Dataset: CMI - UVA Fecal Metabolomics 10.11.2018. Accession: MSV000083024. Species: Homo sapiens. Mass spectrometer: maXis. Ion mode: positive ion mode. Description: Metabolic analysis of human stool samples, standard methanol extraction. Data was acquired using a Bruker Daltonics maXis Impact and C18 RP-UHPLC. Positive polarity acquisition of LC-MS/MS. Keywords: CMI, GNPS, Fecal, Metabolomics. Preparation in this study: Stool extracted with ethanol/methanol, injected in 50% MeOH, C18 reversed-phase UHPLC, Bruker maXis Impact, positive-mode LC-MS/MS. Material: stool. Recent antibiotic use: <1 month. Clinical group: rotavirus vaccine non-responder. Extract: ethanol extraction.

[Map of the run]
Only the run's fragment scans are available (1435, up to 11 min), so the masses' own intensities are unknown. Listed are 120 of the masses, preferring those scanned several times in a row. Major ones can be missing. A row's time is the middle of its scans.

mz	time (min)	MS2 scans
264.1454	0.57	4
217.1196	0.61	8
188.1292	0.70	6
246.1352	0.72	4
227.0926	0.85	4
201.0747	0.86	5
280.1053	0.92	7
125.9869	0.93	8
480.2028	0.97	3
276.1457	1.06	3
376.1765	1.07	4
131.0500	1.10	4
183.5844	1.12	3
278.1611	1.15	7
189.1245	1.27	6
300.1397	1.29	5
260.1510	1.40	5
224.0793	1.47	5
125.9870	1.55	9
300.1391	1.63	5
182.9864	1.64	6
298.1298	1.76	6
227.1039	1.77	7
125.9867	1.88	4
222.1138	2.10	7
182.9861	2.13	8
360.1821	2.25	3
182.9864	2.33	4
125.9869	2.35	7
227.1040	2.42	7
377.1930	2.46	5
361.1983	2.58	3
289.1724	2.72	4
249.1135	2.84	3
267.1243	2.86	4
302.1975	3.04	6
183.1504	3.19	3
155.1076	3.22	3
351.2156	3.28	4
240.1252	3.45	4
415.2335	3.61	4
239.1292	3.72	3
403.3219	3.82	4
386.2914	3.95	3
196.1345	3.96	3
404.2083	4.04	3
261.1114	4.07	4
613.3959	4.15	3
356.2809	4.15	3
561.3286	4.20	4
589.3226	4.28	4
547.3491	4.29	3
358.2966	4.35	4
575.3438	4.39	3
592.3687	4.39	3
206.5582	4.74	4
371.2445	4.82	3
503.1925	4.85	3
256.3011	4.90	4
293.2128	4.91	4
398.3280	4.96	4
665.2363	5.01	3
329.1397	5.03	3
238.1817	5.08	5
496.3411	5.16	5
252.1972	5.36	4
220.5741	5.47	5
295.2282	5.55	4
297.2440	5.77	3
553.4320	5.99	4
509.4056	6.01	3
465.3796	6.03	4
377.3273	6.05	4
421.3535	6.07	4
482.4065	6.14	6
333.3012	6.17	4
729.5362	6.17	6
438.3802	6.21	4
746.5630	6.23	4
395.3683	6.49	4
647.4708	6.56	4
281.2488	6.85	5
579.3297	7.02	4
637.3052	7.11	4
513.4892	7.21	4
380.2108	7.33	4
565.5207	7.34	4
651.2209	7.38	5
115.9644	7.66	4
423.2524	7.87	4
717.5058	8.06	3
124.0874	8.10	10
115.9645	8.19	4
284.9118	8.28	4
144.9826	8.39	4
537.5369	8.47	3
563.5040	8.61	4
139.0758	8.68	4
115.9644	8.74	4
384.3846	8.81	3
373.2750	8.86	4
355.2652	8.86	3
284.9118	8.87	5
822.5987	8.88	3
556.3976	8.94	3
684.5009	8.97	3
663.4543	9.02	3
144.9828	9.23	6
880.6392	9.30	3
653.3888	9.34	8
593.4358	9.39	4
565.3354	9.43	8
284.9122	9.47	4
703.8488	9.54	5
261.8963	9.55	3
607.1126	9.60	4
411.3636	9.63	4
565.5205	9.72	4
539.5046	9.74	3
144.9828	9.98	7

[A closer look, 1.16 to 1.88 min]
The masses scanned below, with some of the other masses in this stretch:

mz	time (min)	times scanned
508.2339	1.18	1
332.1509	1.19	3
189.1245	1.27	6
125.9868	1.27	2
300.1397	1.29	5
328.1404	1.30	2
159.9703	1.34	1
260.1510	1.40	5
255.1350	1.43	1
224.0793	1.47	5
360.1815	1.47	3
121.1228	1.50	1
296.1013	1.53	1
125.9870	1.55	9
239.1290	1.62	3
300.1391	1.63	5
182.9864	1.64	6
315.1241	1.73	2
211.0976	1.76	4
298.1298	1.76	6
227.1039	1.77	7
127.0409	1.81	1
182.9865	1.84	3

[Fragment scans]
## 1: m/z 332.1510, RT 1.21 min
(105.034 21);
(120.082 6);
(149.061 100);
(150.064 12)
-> Diethylene glycol dibenzoate, O=C(OCCOCCOC(=O)c1ccccc1)c1ccccc1; C18H18O5, [M+NH4]+. No standard was run. (p = 0.97). Class: Benzene and substituted derivatives.
Ranked candidates for C18H18O5 [M+NH4]+:
- 97% Diethylene glycol dibenzoate, O=C(OCCOCCOC(=O)c1ccccc1)c1ccccc1
- 3% other

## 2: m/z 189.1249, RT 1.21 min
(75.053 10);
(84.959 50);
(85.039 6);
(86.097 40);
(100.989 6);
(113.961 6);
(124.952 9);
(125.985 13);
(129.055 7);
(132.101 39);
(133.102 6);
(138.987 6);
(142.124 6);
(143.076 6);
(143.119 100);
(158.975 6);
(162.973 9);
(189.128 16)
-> Ion C8H17N2O3+, likely [M+H]+ of C8H16N2O3; structure open. (p = 0.99). Class: Carboxylic acids and derivatives.
Ranked candidates for C8H16N2O3 [M+H]+:
- 26% Gly-Leu, CC(C)CC(NC(=O)CN)C(=O)O
- 25% Gly-Ile, CCC(C)C(NC(=O)CN)C(=O)O
- 6% 3-methyl-2-(methylcarbamoylamino)pentanoic acid, CCC(C)C(NC(=O)NC)C(=O)O
- 43% other

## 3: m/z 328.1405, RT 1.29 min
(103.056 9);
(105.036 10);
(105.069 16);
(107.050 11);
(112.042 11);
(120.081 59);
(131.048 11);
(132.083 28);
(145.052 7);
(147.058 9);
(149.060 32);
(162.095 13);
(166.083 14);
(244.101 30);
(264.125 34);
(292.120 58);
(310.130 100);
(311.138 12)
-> Ion C15H22NO7+, likely [M+H]+ of C15H21NO7; structure open. (p = 0.99)

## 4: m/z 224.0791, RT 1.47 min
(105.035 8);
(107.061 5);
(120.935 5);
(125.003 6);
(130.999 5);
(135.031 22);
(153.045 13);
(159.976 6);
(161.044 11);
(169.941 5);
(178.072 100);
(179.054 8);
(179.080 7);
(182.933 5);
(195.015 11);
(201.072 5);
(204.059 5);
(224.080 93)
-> Ion C8H10N5O3+, likely [M+H]+ of C8H9N5O3; structure open. (p = 0.94).
Ranked candidates for C8H9N5O3 [M+H]+:
- 30% 2-[(6-oxo-1,7-dihydropurin-2-yl)amino]propanoic acid, CC(Nc1nc2nc[nH]c2c(=O)[nH]1)C(=O)O
- 3% N2-Carboxyethyl-guanine, O=C(O)CCNc1nc2nc[nH]c2c(=O)[nH]1
- 67% other

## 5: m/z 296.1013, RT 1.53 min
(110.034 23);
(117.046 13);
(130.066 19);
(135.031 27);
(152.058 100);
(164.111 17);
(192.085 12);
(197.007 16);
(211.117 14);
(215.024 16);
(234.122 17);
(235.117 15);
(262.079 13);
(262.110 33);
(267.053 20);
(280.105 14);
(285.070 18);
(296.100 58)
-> Tentative composition C11H14N5O5+. This scan alone may not settle the call.

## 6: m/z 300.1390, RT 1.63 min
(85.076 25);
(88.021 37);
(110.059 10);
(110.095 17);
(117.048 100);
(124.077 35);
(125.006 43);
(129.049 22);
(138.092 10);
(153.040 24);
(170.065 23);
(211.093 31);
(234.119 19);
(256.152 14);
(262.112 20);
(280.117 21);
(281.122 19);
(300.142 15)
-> Ion C13H22N3O3S+, likely [M+H]+ of C13H21N3O3S; structure open. (p = 0.81)

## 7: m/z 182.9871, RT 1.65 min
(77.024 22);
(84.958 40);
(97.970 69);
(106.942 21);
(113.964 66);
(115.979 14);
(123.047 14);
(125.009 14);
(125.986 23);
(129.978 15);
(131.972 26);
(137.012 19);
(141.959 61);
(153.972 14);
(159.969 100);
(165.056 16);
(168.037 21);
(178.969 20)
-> Likely inorganic or metal-containing ion. This scan alone may not settle the call. (p = 0.78)

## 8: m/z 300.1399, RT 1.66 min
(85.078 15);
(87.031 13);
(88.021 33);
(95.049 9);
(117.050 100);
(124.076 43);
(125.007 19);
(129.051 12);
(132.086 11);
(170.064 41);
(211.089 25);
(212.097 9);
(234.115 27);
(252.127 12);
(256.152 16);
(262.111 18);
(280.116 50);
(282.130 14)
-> Losses from the precursor: H2O to 282.130, CO2 to 256.152. Ion C13H22N3O3S+, likely [M+H]+ of C13H21N3O3S; structure open. This scan alone may not settle the call. (p = 0.80)

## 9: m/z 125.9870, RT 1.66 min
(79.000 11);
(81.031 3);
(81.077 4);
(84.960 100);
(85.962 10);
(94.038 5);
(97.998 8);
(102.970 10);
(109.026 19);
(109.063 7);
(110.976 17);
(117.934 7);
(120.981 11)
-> Likely inorganic or metal-containing ion. (p = 0.80)

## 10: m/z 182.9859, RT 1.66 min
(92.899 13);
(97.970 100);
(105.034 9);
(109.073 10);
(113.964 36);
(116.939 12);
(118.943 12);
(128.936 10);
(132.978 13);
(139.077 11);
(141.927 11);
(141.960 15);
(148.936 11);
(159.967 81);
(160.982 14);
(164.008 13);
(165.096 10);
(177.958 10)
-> Likely inorganic or metal-containing ion. This scan alone may not settle the call. (p = 0.78)

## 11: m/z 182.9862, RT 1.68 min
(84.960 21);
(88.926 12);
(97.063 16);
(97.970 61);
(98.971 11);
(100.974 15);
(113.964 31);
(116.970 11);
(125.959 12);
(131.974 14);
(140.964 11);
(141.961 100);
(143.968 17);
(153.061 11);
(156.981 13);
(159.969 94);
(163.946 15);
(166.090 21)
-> Likely inorganic or metal-containing ion. This scan alone may not settle the call. (p = 0.78)

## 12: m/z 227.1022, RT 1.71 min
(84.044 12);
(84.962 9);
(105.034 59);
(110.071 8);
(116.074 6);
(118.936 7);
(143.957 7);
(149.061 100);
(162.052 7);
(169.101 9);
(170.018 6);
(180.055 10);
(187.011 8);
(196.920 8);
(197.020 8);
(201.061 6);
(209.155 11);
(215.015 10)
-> Tentative composition C10H15N2O4+. (p = 0.65)

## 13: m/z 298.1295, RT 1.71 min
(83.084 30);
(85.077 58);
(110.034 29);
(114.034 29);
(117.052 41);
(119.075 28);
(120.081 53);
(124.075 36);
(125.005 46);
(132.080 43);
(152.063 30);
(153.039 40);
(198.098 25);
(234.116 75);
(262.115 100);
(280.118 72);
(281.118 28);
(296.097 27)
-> Losses from the precursor: H2O to 280.118, CH2O2 + H2O to 234.116. Tentative composition C14H20NO6+. Much of the strong signal is not assigned to this ion.

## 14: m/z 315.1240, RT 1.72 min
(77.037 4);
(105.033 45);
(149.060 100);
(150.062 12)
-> [M+H]+ of C18H18O5, probably Diethylene glycol dibenzoate, O=C(OCCOCCOC(=O)c1ccccc1)c1ccccc1. This scan alone may not settle the call. (p = 0.77).
Ranked candidates for C18H18O5 [M+H]+:
- 77% Diethylene glycol dibenzoate, O=C(OCCOCCOC(=O)c1ccccc1)c1ccccc1
- 23% other

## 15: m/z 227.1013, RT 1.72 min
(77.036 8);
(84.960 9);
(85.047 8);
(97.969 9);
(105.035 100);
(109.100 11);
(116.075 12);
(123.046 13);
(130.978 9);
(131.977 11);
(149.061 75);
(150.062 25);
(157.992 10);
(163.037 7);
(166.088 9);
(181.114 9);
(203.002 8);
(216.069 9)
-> Tentative composition C10H15N2O4+. This scan alone may not settle the call. (p = 0.83).
Ranked candidates for C10H14N2O4 [M+H]+:
- 14% Carbidopa, CC(Cc1ccc(O)c(O)c1)(NN)C(=O)O
- 86% other

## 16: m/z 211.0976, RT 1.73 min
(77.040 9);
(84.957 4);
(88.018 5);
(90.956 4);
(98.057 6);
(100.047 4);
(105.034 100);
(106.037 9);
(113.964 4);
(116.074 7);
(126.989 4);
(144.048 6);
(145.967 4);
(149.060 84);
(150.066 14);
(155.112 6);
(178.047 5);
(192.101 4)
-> [M+H]+ of C11H14O4, probably 2-(2-Hydroxyethoxy)ethyl benzoate, O=C(OCCOCCO)c1ccccc1. (p = 0.77). Class: Benzene and substituted derivatives. This scan alone may not settle the call.
Ranked candidates for C11H14O4 [M+H]+:
- 77% 2-(2-Hydroxyethoxy)ethyl benzoate, O=C(OCCOCCO)c1ccccc1
- 23% other

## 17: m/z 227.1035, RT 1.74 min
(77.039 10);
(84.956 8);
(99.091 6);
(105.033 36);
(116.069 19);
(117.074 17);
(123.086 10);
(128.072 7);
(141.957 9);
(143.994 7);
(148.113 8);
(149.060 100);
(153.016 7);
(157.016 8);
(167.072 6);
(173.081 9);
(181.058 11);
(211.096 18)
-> Tentative composition C10H15N2O4+. (p = 0.76)

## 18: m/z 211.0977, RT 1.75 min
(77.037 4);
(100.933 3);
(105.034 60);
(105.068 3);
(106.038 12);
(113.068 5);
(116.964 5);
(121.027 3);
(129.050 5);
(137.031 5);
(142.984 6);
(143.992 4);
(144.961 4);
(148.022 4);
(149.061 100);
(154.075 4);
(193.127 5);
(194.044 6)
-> Tentatively 2-(2-Hydroxyethoxy)ethyl benzoate, O=C(OCCOCCO)c1ccccc1 (C11H14O4, [M+H]+). (p = 0.66). Class: Benzene and substituted derivatives. This scan alone may not settle the call.
Ranked candidates for C11H14O4 [M+H]+:
- 66% 2-(2-Hydroxyethoxy)ethyl benzoate, O=C(OCCOCCO)c1ccccc1
- 34% other

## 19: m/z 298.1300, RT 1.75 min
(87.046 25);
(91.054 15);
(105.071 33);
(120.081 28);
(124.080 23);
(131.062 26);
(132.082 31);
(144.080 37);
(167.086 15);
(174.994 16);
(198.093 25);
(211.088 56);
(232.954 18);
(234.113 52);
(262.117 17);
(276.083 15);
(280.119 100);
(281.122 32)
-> Losses from the precursor: H2O to 280.119, CH2O2 + H2O to 234.113. Tentative composition C14H20NO6+. This scan alone may not settle the call.

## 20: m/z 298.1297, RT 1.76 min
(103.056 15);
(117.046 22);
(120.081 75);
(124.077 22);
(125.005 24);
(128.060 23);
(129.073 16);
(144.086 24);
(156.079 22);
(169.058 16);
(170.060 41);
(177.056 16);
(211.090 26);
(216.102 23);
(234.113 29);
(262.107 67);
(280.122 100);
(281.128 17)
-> Losses from the precursor: 2 H2O to 262.107, CH2O2 + H2O to 234.113. Tentative composition C14H20NO6+.

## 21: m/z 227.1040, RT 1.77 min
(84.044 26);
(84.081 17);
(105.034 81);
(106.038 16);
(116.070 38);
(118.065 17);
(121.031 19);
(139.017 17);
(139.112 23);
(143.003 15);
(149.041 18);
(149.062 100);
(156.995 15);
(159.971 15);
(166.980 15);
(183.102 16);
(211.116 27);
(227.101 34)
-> Tentative composition C10H15N2O4+.

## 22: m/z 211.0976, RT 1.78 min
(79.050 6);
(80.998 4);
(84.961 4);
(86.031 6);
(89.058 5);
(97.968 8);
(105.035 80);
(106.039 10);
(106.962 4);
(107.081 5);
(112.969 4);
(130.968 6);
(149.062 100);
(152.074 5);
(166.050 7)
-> [M+H]+ of C11H14O4, probably 2-(2-Hydroxyethoxy)ethyl benzoate, O=C(OCCOCCO)c1ccccc1. (p = 0.77). Class: Benzene and substituted derivatives. This scan alone may not settle the call.
Ranked candidates for C11H14O4 [M+H]+:
- 77% 2-(2-Hydroxyethoxy)ethyl benzoate, O=C(OCCOCCO)c1ccccc1
- 23% other

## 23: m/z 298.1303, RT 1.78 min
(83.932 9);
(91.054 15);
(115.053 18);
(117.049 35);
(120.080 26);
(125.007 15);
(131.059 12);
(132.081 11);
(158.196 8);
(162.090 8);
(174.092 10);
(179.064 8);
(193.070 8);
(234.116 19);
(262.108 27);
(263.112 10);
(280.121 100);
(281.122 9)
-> Losses from the precursor: H2O to 280.121, 2 H2O to 262.108, CH2O2 + H2O to 234.116. Tentative composition C14H20NO6+. (p = 0.83)

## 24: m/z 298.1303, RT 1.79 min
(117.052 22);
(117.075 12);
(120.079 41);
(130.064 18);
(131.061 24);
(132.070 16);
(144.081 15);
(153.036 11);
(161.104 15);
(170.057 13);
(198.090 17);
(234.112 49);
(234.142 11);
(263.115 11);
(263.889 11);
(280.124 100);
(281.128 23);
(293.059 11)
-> The ion is C14H20NO6+. This scan alone may not settle the call.

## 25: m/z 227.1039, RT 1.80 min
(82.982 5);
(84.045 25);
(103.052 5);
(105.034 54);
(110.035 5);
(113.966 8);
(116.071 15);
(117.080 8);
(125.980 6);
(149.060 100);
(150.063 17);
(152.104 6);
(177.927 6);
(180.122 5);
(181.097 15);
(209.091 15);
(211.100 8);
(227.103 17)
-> Tentative composition C10H15N2O4+. (p = 0.86)

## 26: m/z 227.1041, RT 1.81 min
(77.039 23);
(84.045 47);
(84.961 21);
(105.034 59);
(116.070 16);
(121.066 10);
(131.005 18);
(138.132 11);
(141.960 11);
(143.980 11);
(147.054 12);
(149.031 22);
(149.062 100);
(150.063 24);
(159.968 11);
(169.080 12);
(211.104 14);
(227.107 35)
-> Tentative composition C10H15N2O4+. This scan alone may not settle the call. (p = 0.84)

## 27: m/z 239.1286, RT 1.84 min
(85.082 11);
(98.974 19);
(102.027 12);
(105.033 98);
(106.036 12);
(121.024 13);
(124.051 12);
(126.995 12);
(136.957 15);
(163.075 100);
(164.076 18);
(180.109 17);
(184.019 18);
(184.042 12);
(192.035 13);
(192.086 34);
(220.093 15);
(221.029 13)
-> Tentative composition C13H19O4+. This scan alone may not settle the call. Much of the strong signal is not assigned to this ion.

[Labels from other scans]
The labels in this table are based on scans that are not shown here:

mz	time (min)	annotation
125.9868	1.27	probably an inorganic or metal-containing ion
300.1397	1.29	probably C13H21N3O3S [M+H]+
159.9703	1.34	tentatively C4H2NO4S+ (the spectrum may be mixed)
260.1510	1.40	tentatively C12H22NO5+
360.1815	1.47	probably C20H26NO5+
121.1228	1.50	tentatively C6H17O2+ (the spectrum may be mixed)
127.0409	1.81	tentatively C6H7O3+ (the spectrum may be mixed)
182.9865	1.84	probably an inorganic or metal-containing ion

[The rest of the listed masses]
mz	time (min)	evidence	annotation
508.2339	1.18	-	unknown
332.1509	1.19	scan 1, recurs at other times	Diethylene glycol dibenzoate, C18H18O5 [M+NH4]+, usually a lab contaminant (perhaps background, or a peak's tail)
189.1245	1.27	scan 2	probably C8H16N2O3 [M+H]+
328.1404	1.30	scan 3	probably C15H21NO7 [M+H]+
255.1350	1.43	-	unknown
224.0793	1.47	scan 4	probably C8H9N5O3 [M+H]+
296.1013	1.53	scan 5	tentatively C11H14N5O5+
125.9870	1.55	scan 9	probably an inorganic or metal-containing ion
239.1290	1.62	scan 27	tentatively C13H19O4+ (the spectrum may be mixed)
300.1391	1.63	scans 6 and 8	probably C13H21N3O3S [M+H]+
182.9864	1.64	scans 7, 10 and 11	probably an inorganic or metal-containing ion
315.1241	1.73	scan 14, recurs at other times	likely Diethylene glycol dibenzoate, C18H18O5 [M+H]+, usually a lab contaminant (perhaps background, or a peak's tail)
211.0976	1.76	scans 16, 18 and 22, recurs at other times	likely 2-(2-Hydroxyethoxy)ethyl benzoate, C11H14O4 [M+H]+, usually a lab contaminant (perhaps background, or a peak's tail)
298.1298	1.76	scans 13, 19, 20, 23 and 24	tentatively C14H20NO6+ (the spectrum may be mixed)
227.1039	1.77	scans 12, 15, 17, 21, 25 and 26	tentatively C10H15N2O4+